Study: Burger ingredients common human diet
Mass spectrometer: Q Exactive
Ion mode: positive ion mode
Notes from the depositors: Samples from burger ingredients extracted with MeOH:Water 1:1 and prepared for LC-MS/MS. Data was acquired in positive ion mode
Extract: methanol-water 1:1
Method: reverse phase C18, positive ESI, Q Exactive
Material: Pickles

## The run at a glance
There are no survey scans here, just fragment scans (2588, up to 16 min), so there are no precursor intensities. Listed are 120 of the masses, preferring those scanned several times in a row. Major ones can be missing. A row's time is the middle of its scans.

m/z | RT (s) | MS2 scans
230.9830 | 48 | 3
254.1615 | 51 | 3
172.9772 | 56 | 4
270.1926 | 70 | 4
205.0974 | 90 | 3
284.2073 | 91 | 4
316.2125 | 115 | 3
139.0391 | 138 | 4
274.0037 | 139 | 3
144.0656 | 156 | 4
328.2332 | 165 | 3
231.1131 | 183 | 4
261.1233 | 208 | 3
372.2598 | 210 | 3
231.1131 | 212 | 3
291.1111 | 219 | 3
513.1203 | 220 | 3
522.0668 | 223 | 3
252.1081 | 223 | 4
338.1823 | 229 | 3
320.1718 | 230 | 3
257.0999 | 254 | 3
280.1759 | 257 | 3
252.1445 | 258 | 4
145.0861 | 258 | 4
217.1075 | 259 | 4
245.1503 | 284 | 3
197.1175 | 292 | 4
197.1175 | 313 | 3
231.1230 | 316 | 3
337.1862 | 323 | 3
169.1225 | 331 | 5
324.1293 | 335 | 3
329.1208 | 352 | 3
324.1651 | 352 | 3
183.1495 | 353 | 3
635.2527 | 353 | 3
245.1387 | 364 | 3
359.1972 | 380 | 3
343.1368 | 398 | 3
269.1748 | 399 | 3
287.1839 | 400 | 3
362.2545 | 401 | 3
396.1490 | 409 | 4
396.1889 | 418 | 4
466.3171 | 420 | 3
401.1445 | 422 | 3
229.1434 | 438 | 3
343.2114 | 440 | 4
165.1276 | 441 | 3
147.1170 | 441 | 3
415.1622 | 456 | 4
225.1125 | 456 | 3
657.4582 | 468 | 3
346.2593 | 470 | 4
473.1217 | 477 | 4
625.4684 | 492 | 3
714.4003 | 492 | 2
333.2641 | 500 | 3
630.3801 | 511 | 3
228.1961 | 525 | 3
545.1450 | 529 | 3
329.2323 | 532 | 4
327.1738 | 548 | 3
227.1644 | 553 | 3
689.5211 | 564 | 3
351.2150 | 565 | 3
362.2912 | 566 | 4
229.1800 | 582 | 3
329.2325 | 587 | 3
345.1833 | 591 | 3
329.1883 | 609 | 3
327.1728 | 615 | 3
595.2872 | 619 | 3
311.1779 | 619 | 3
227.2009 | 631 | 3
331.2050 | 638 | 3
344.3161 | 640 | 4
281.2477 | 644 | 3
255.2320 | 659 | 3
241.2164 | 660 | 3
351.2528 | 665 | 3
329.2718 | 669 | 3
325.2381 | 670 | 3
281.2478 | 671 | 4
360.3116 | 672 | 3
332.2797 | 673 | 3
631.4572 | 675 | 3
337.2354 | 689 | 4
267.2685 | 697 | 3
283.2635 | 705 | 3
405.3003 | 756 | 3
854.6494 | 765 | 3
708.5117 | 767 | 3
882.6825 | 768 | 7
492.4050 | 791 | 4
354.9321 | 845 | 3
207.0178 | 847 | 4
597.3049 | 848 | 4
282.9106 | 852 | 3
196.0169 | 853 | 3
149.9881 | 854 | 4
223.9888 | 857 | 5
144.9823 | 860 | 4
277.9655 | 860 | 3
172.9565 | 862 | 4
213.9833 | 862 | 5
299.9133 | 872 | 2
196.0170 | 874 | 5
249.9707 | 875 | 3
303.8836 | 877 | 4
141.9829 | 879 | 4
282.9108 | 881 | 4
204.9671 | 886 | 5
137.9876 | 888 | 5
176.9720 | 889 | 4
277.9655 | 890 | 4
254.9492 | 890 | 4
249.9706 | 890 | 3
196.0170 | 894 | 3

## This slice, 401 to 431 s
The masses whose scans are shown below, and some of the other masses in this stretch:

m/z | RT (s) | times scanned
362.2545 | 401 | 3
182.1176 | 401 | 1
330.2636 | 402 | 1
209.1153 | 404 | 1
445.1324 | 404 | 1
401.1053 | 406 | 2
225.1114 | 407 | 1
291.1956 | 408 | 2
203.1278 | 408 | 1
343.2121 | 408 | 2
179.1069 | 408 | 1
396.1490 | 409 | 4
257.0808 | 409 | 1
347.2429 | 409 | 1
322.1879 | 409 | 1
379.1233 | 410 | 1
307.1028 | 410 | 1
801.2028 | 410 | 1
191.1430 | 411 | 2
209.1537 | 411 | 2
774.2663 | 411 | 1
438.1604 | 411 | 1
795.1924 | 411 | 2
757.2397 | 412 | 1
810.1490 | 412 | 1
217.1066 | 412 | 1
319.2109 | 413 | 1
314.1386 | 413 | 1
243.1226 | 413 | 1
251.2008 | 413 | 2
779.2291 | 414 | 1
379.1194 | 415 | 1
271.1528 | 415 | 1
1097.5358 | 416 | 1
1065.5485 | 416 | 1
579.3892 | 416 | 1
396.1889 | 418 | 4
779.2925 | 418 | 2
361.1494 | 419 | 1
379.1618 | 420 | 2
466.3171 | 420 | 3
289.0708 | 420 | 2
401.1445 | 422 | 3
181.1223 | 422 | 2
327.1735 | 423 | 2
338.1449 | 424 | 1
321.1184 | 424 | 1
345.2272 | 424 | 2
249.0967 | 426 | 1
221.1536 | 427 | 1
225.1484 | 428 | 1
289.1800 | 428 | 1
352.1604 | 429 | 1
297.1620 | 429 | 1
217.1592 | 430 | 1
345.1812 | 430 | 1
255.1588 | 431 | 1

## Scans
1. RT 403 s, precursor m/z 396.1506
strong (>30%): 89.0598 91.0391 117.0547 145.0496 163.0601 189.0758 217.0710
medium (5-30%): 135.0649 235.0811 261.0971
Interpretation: [M+NH4]+ of C15H22O11; best candidate, uncertain: CC(O)C(=O)OC(C)C(=O)OC(C)C(=O)OC(C)C(=O)OC(C)C(=O)O.
Chance of each structure for C15H22O11 [M+NH4]+:
  CC(O)C(=O)OC(C)C(=O)OC(C)C(=O)OC(C)C(=O)OC(C)C(=O)O 0.63
  other 0.37
Assigned peaks:
  89.0598 C4H9O2+
  91.0391 C3H7O3+
  117.0547 C5H9O3+
  135.0649 C5H11O4+
  145.0496 C6H9O4+
  163.0601 C6H11O5+
  189.0758 C8H13O5+
  217.0710 C9H13O6+
  235.0811 C9H15O7+
  261.0971 C11H17O7+

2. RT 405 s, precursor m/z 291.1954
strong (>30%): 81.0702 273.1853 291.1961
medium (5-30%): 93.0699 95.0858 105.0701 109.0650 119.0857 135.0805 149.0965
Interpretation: The ion is C18H27O3+.
Assigned peaks:
  81.0702 C6H9+
  93.0699 C7H9+
  95.0858 C7H11+
  105.0701 C8H9+
  109.0650 C7H9O+
  119.0857 C9H11+
  135.0805 C9H11O+
  149.0965 C10H13O+
  273.1853 C18H25O2+ (loss of H2O)
  291.1961 C18H27O3+ (precursor)

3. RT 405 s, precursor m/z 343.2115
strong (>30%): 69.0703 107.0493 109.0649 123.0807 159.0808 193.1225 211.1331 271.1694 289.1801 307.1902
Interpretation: Ion C18H31O6+, likely [M+H]+ of C18H30O6; structure open.
Assigned peaks:
  69.0703 C5H9+
  107.0493 C7H7O+
  109.0649 C7H9O+
  123.0807 C8H11O+
  159.0808 C11H11O+
  193.1225 C12H17O2+
  211.1331 C12H19O3+
  271.1694 C18H23O2+
  289.1801 C18H25O3+ (loss of 3 H2O)
  307.1902 C18H27O4+ (loss of 2 H2O)

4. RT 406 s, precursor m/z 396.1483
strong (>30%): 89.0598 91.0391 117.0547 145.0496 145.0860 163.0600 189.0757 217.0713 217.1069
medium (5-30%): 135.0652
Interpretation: [M+NH4]+ of C15H22O11; best candidate, uncertain: CC(O)C(=O)OC(C)C(=O)OC(C)C(=O)OC(C)C(=O)OC(C)C(=O)O.
Chance of each structure for C15H22O11 [M+NH4]+:
  CC(O)C(=O)OC(C)C(=O)OC(C)C(=O)OC(C)C(=O)OC(C)C(=O)O 0.64
  other 0.36
Assigned peaks:
  89.0598 C4H9O2+
  91.0391 C3H7O3+
  117.0547 C5H9O3+
  135.0652 C5H11O4+
  145.0496 C6H9O4+
  145.0860 C7H13O3+
  163.0600 C6H11O5+
  189.0757 C8H13O5+
  217.0713 C9H13O6+
  217.1069 C10H17O5+

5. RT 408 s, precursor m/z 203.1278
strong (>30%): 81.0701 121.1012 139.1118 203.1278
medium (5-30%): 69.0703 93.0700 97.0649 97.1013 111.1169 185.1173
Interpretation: [M+H]+ of Sebacic acid (C10H18O4); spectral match. OC(=O)CCCCCCCCC(=O)O.
Assigned peaks:
  69.0703 C5H9+
  81.0701 C6H9+
  93.0700 C7H9+
  97.0649 C6H9O+
  97.1013 C7H13+
  111.1169 C8H15+ (loss of C2H4O4)
  139.1118 C9H15O+ (loss of CH2O2 + H2O)
  203.1278 C10H19O4+ (precursor)

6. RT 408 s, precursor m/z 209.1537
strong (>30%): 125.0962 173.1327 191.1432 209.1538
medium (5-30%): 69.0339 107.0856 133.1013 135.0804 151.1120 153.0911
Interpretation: The ion is C13H21O2+.
Assigned peaks:
  69.0339 C4H5O+
  107.0856 C8H11+
  125.0962 C8H13O+ (loss of C5H8O)
  135.0804 C9H11O+ (loss of C4H10O)
  151.1120 C10H15O+ (loss of C3H6O)
  153.0911 C9H13O2+ (loss of C4H8)
  173.1327 C13H17+ (loss of 2 H2O)
  191.1432 C13H19O+ (loss of H2O)
  209.1538 C13H21O2+ (precursor)

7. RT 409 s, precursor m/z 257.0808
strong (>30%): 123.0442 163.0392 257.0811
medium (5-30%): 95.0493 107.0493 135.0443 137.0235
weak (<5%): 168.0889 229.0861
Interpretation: [M+H]+, C15H12O4, O=C1c2ccc(O)cc2OCC1c1ccc(O)cc1, Dihydrodaidzein [level 2].
Assigned peaks:
  95.0493 C6H7O+
  107.0493 C7H7O+
  123.0442 C7H7O2+
  135.0443 C8H7O2+
  137.0235 C7H5O3+
  163.0392 C9H7O3+ (loss of C6H6O)
  229.0861 C14H13O3+ (loss of CO)
  257.0811 C15H13O4+ (precursor)

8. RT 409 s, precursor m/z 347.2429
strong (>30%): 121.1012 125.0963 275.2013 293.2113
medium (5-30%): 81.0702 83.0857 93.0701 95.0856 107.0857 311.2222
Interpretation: Ion C18H35O6+, likely [M+H]+ of C18H34O6; structure open.
Assigned peaks:
  81.0702 C6H9+
  83.0857 C6H11+
  93.0701 C7H9+
  95.0856 C7H11+
  107.0857 C8H11+
  125.0963 C8H13O+
  275.2013 C18H27O2+
  293.2113 C18H29O3+ (loss of 3 H2O)
  311.2222 C18H31O4+ (loss of 2 H2O)

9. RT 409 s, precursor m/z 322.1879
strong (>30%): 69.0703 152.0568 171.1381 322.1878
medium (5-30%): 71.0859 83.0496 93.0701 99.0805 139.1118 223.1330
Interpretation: Low-mass fragments fit 171.1381 C10H19O2+, 139.1118 C9H15O+, 99.0805 C6H11O+, 93.0701 C7H9+, 83.0496 C5H7O+, 71.0859 C5H11+, 69.0703 C5H9+.

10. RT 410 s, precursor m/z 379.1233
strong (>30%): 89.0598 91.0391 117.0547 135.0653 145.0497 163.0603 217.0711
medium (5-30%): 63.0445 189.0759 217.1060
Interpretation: Elutes with scan 1, and together they fit one molecule, C15H22O11, as [M+NH4]+ there and [M+H]+ here. So this ion is probably C15H23O11+.
Assigned peaks:
  63.0445 C2H7O2+
  89.0598 C4H9O2+
  91.0391 C3H7O3+
  117.0547 C5H9O3+
  135.0653 C5H11O4+
  145.0497 C6H9O4+
  163.0603 C6H11O5+
  189.0759 C8H13O5+
  217.0711 C9H13O6+

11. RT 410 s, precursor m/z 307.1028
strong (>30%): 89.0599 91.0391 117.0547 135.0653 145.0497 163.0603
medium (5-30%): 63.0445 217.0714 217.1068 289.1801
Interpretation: The ion is C12H19O9+. Likely class: Carboxylic acids and derivatives.
Assigned peaks:
  63.0445 C2H7O2+
  89.0599 C4H9O2+
  91.0391 C3H7O3+
  117.0547 C5H9O3+
  135.0653 C5H11O4+
  145.0497 C6H9O4+
  163.0603 C6H11O5+
  217.0714 C9H13O6+ (loss of C3H6O3)
  217.1068 C10H17O5+ (loss of C2H2O4)

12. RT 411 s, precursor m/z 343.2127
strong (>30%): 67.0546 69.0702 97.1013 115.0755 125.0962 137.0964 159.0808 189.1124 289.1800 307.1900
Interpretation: Ion C18H31O6+, likely [M+H]+ of C18H30O6; structure open.
Assigned peaks:
  67.0546 C5H7+
  69.0702 C5H9+
  97.1013 C7H13+
  115.0755 C6H11O2+
  125.0962 C8H13O+
  137.0964 C9H13O+
  159.0808 C11H11O+
  189.1124 C9H17O4+
  289.1800 C18H25O3+ (loss of 3 H2O)
  307.1900 C18H27O4+ (loss of 2 H2O)

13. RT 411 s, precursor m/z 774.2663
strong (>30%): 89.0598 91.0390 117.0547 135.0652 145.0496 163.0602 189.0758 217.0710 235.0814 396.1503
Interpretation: Comes out with scan 1, and together they fit one molecule, C15H22O11, as [M+NH4]+ there and [2M+NH4]+ here. That would make the ion C30H48NO22+.
Assigned peaks:
  89.0598 C4H9O2+
  91.0390 C3H7O3+
  117.0547 C5H9O3+
  135.0652 C5H11O4+
  145.0496 C6H9O4+
  163.0602 C6H11O5+
  189.0758 C8H13O5+
  217.0710 C9H13O6+
  235.0814 C9H15O7+
  396.1503 C15H26NO11+

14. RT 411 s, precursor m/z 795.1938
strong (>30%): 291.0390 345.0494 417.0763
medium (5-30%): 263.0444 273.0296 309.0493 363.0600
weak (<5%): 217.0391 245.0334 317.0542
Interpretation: Elutes with scan 1, and together they fit one molecule, C15H22O11, as [M+NH4]+ there and [2M+K]+ here. The ion is then C30H44KO22+.

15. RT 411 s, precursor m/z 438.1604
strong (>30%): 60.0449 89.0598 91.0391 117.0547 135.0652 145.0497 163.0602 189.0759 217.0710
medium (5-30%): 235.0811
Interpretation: Tentative composition C17H28NO12+.
Assigned peaks:
  60.0449 C2H6NO+
  89.0598 C4H9O2+
  91.0391 C3H7O3+
  117.0547 C5H9O3+
  135.0652 C5H11O4+
  145.0497 C6H9O4+
  163.0602 C6H11O5+
  189.0759 C8H13O5+
  217.0710 C9H13O6+
  235.0811 C9H15O7+

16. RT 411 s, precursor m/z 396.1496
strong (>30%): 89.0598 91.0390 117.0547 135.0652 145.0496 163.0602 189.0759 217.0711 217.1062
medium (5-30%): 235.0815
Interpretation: [M+NH4]+ of C15H22O11; best candidate, uncertain: CC(O)C(=O)OC(C)C(=O)OC(C)C(=O)OC(C)C(=O)OC(C)C(=O)O.
Chance of each structure for C15H22O11 [M+NH4]+:
  CC(O)C(=O)OC(C)C(=O)OC(C)C(=O)OC(C)C(=O)OC(C)C(=O)O 0.64
  other 0.36
Assigned peaks:
  89.0598 C4H9O2+
  91.0390 C3H7O3+
  117.0547 C5H9O3+
  135.0652 C5H11O4+
  145.0496 C6H9O4+
  163.0602 C6H11O5+
  189.0759 C8H13O5+
  217.0711 C9H13O6+
  235.0815 C9H15O7+

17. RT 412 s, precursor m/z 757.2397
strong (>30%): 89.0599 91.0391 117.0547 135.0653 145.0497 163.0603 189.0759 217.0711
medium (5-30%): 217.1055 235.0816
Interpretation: Appears at about the same time as scan 1, and together they fit one molecule, C15H22O11, as [M+NH4]+ there and [2M+H]+ here. [2M+H]+ of C15H22O11; best candidate, uncertain: CC(O)C(=O)OC(C)C(=O)OC(C)C(=O)OC(C)C(=O)OC(C)C(=O)O. Another ion of the same compound would help confirm this.
Assigned peaks:
  89.0599 C4H9O2+
  91.0391 C3H7O3+
  117.0547 C5H9O3+
  135.0653 C5H11O4+
  145.0497 C6H9O4+
  163.0603 C6H11O5+
  189.0759 C8H13O5+
  217.0711 C9H13O6+
  235.0816 C9H15O7+

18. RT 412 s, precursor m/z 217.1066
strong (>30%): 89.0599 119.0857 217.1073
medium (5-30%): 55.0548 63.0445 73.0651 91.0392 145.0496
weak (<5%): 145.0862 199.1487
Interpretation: Losses from the precursor: C6H10O5 to 55.0548. Low-mass fragments fit 119.0857 C9H11+, 91.0392 C3H7O3+, 89.0599 C4H9O2+, 73.0651 C4H9O+, 63.0445 C2H7O2+, 55.0548 C4H7+. Often a marker: 89.0599 (polyethylene glycol unit); isomers are possible. Ranked ion formulas (unconfirmed): C10H17O5+, score 0.43.

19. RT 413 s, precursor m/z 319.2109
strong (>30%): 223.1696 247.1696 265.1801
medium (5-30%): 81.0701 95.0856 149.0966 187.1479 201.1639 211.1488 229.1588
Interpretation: Ion C16H31O6+, likely [M+H]+ of C16H30O6; structure open.
Chance of each structure for C16H30O6 [M+H]+:
  7,8-dihydroxyhexadecanedioic acid, O=C(O)CCCCCCCC(O)C(O)CCCCCC(=O)O 0.23
  other 0.77
Assigned peaks:
  81.0701 C6H9+
  95.0856 C7H11+
  149.0966 C10H13O+
  187.1479 C14H19+
  201.1639 C15H21+
  223.1696 C14H23O2+
  229.1588 C16H21O+
  247.1696 C16H23O2+
  265.1801 C16H25O3+ (loss of 3 H2O)

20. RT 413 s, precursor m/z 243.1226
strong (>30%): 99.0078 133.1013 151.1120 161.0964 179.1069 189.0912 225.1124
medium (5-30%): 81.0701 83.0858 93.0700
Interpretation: A weak lead: FA 12:3;O3, C12H18O5, [M+H]+.
Assigned peaks:
  81.0701 C6H9+
  83.0858 C6H11+
  93.0700 C7H9+
  99.0078 C4H3O3+
  151.1120 C10H15O+ (loss of C2H4O4)
  161.0964 C11H13O+
  179.1069 C11H15O2+ (loss of CH2O2 + H2O)
  189.0912 C12H13O2+ (loss of 3 H2O)
  225.1124 C12H17O4+ (loss of H2O)

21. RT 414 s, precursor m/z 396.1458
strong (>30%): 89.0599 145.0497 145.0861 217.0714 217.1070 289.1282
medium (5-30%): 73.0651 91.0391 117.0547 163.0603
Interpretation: Low-mass fragments fit 163.0603 C6H11O5+, 145.0861 C7H13O3+, 145.0497 C6H9O4+, 117.0547 C5H9O3+, 91.0391 C3H7O3+, 89.0599 C4H9O2+, 73.0651 C4H9O+. Often a marker: 163.0603 (hexose oxonium), 89.0599 (polyethylene glycol unit); isomers are possible.

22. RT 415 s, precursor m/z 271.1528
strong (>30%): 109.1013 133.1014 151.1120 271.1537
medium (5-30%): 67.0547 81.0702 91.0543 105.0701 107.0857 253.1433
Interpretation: The ion is C14H23O5+.
Assigned peaks:
  67.0547 C5H7+
  81.0702 C6H9+
  91.0543 C7H7+
  105.0701 C8H9+
  107.0857 C8H11+
  109.1013 C8H13+
  151.1120 C10H15O+
  253.1433 C14H21O4+ (loss of H2O)
  271.1537 C14H23O5+ (precursor)

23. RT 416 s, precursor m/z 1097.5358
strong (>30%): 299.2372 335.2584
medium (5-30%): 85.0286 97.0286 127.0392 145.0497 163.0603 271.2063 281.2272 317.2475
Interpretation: Low-mass fragments fit 145.0497 C6H9O4+, 127.0392 C6H7O3+, 97.0286 C5H5O2+, 85.0286 C4H5O2+.

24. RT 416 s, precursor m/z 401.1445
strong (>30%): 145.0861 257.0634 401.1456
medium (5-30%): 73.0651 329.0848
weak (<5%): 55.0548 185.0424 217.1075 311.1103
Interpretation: Low-mass fragments fit 145.0861 C7H13O3+, 73.0651 C4H9O+.

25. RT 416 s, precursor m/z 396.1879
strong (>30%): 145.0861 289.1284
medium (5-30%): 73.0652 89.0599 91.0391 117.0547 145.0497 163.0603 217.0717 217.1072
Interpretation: Ion C16H30NO10+, likely [M+NH4]+ of C16H26O10; structure open. Likely class: Carboxylic acids and derivatives.
Chance of each structure for C16H26O10 [M+NH4]+:
  CC(O)C(=O)OC(C)C(=O)OC(C)C(=O)OC(C)C(=O)OC(C)C(C)O (in silico) 0.18
  other 0.82
Assigned peaks:
  73.0652 C4H9O+
  89.0599 C4H9O2+
  91.0391 C3H7O3+
  117.0547 C5H9O3+
  145.0497 C6H9O4+
  145.0861 C7H13O3+
  163.0603 C6H11O5+
  217.0717 C9H13O6+
  217.1072 C10H17O5+
  289.1284 C13H21O7+

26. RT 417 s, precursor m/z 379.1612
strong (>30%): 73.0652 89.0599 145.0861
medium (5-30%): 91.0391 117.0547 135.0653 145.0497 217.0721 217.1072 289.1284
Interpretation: Appears at about the same time as scan 25, and together they fit one molecule, C16H26O10, as [M+NH4]+ there and [M+H]+ here. That would make the ion C16H27O10+.
Assigned peaks:
  73.0652 C4H9O+
  89.0599 C4H9O2+
  91.0391 C3H7O3+
  117.0547 C5H9O3+
  135.0653 C5H11O4+
  145.0497 C6H9O4+
  145.0861 C7H13O3+
  217.1072 C10H17O5+
  289.1284 C13H21O7+ (loss of C3H6O3)

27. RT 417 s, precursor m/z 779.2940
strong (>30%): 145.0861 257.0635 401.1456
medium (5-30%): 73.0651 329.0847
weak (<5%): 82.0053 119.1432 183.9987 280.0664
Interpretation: Ion C32H52NaO20+, likely [2M+Na]+ of C16H26O10; structure open. Another ion of the same compound would help confirm this.
Assigned peaks:
  73.0651 C4H9O+
  145.0861 C7H13O3+
  257.0635 C9H14NaO7+
  329.0847 C12H18NaO9+
  401.1456 C18H25O10+

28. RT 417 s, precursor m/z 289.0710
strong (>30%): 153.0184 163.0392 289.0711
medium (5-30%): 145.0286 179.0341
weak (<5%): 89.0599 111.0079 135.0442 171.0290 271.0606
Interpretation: Likely Eriodictyol, O=C1CC(c2ccc(O)c(O)c2)Oc2cc(O)cc(O)c21 or a close isomer (C15H12O6, [M+H]+).
Chance of each structure for C15H12O6 [M+H]+:
  Eriodictyol, O=C1CC(c2ccc(O)c(O)c2)Oc2cc(O)cc(O)c21 0.47
  2',3,4,4',6'-pentahydroxychalcone, O=C(C=Cc1ccc(O)c(O)c1)c1c(O)cc(O)cc1O 0.22
  other 0.31
Assigned peaks:
  135.0442 C8H7O2+
  145.0286 C9H5O2+
  153.0184 C7H5O4+
  163.0392 C9H7O3+
  171.0290 C7H7O5+
  179.0341 C9H7O4+
  271.0606 C15H11O5+ (loss of H2O)
  289.0711 C15H13O6+ (precursor)

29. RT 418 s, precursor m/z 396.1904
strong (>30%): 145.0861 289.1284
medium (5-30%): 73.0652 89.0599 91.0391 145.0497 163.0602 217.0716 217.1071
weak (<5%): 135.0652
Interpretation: Low-mass fragments fit 145.0861 C7H13O3+, 145.0497 C6H9O4+, 91.0391 C3H7O3+, 89.0599 C4H9O2+, 73.0652 C4H9O+. Often a marker: 89.0599 (polyethylene glycol unit); isomers are possible.

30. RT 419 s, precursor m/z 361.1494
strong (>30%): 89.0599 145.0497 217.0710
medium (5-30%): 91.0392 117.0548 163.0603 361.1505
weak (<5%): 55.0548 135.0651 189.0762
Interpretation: Comes out with scan 27, and together they fit one molecule, C16H26O10, as [2M+Na]+ there and [M+H-H2O]+ here. That would make the ion C16H25O9+.
Assigned peaks:
  55.0548 C4H7+
  89.0599 C4H9O2+
  91.0392 C3H7O3+
  117.0548 C5H9O3+
  145.0497 C6H9O4+
  163.0603 C6H11O5+
  217.0710 C9H13O6+
  361.1505 C16H25O9+ (precursor)

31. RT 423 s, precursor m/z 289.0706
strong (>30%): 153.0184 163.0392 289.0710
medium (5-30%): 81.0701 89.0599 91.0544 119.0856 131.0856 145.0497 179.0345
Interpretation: Ion C15H13O6+, likely [M+H]+ of C15H12O6; structure open.
Chance of each structure for C15H12O6 [M+H]+:
  Eriodictyol, O=C1CC(c2ccc(O)c(O)c2)Oc2cc(O)cc(O)c21 0.07
  2',3,4,4',6'-pentahydroxychalcone, O=C(C=Cc1ccc(O)c(O)c1)c1c(O)cc(O)cc1O 0.05
  other 0.88
Assigned peaks:
  91.0544 C7H7+
  153.0184 C7H5O4+
  163.0392 C9H7O3+
  179.0345 C9H7O4+
  289.0710 C15H13O6+ (precursor)

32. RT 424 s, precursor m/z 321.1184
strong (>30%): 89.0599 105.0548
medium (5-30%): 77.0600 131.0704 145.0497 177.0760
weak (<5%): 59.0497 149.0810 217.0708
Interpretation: Tentative composition C13H21O9+.
Assigned peaks:
  77.0600 C3H9O2+
  89.0599 C4H9O2+
  105.0548 C4H9O3+
  131.0704 C6H11O3+
  145.0497 C6H9O4+
  149.0810 C6H13O4+
  177.0760 C7H13O5+

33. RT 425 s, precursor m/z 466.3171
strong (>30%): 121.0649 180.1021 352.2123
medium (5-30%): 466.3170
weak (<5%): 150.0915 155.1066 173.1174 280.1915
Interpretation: Tentative composition C26H44NO6+.
Assigned peaks:
  121.0649 C8H9O+
  180.1021 C10H14NO2+
  352.2123 C19H30NO5+
  466.3170 C26H44NO6+ (precursor)

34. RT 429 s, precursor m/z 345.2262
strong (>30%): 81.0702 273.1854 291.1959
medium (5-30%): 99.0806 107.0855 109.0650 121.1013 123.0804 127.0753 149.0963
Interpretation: The ion is C18H33O6+. Another ion of the same compound would help confirm this.
Assigned peaks:
  81.0702 C6H9+
  99.0806 C6H11O+
  107.0855 C8H11+
  109.0650 C7H9O+
  123.0804 C8H11O+
  127.0753 C7H11O2+
  149.0963 C10H13O+
  273.1854 C18H25O2+
  291.1959 C18H27O3+ (loss of 3 H2O)

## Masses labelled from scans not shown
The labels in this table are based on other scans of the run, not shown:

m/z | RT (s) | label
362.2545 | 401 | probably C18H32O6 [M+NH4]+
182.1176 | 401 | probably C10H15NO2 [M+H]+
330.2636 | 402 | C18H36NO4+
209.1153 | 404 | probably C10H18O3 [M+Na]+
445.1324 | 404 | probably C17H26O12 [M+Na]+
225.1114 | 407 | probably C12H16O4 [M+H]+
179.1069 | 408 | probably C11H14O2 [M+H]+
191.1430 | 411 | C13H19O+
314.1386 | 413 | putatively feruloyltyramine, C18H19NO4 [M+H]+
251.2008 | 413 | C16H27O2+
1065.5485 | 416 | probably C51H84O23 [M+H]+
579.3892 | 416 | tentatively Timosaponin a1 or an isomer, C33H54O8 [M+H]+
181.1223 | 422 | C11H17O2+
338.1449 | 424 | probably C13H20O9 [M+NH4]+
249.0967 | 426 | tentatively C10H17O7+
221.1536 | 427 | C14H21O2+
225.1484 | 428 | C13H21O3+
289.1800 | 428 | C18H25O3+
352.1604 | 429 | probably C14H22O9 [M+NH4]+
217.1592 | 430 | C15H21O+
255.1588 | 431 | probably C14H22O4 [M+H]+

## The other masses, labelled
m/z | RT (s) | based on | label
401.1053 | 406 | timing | probably [M+Na]+ of the molecule that gives 396.1490 (C15H22O11), usually a lab contaminant
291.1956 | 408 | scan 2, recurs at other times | C18H27O3+ (perhaps background, or a peak's tail)
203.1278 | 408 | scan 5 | putatively Sebacic acid, C10H18O4 [M+H]+
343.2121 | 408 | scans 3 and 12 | probably C18H30O6 [M+H]+
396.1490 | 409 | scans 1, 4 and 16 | tentatively CC(O)C(=O)OC(C)C(=O)OC(C)C(=O)OC(C)C(=O)OC(C)C(=O)O, C15H22O11 [M+NH4]+, usually a lab contaminant
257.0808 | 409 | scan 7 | putatively Dihydrodaidzein, C15H12O4 [M+H]+
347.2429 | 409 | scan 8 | probably C18H34O6 [M+H]+
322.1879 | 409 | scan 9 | unlabelled
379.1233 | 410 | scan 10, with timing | probably [M+H]+ of the molecule that gives 396.1490 (C15H22O11), usually a lab contaminant
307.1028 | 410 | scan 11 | C12H19O9+
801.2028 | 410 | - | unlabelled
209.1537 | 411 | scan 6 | C13H21O2+
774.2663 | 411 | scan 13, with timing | probably [2M+NH4]+ of the molecule that gives 396.1490 (C15H22O11), usually a lab contaminant
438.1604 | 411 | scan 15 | tentatively C17H28NO12+
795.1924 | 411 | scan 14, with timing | probably [2M+K]+ of the molecule that gives 396.1490 (C15H22O11), usually a lab contaminant
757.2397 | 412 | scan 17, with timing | probably [2M+H]+ of the molecule that gives 396.1490 (C15H22O11), usually a lab contaminant
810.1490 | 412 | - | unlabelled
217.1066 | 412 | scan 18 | unlabelled
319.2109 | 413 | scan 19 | probably C16H30O6 [M+H]+
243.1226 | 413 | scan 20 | tentatively FA 12:3;O3, C12H18O5 [M+H]+
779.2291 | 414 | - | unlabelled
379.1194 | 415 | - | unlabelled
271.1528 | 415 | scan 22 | C14H23O5+
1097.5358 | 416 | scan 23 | unlabelled
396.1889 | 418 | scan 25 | probably C16H26O10 [M+NH4]+
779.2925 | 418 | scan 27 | probably C16H26O10 [2M+Na]+
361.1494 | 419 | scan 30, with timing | probably [M+H-H2O]+ of the molecule that gives 779.2925 (C16H26O10)
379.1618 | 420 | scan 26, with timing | probably [M+H]+ of the molecule that gives 396.1889 (C16H26O10)
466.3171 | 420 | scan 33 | tentatively C26H44NO6+
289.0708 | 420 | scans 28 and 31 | likely Eriodictyol or an isomer, C15H12O6 [M+H]+
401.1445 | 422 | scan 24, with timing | probably [M+Na]+ of the molecule that gives 396.1889 (C16H26O10)
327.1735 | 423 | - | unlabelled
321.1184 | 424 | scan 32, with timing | probably [M+H]+ of the molecule that gives 338.1449 (C13H20O9)
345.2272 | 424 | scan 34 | probably C18H33O6+
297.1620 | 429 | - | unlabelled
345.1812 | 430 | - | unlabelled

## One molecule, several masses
- At 409 s, 6 masses probably come from one molecule, tentatively CC(O)C(=O)OC(C)C(=O)OC(C)C(=O)OC(C)C(=O)OC(C)C(=O)O (C15H22O11), usually a lab contaminant: 396.1490 [M+NH4]+, 379.1233 [M+H]+, 401.1053 [M+Na]+, 757.2397 [2M+H]+, 774.2663 [2M+NH4]+ and 795.1924 [2M+K]+.
- At 418 s, 3 masses probably come from one molecule, C16H26O10: 396.1889 [M+NH4]+, 379.1618 [M+H]+ and 401.1445 [M+Na]+.
- At 418 s, 2 masses probably come from one molecule, C16H26O10: 779.2925 [2M+Na]+ and 361.1494 [M+H-H2O]+.
- At 424 s, 2 masses probably come from one molecule, C13H20O9: 338.1449 [M+NH4]+ and 321.1184 [M+H]+.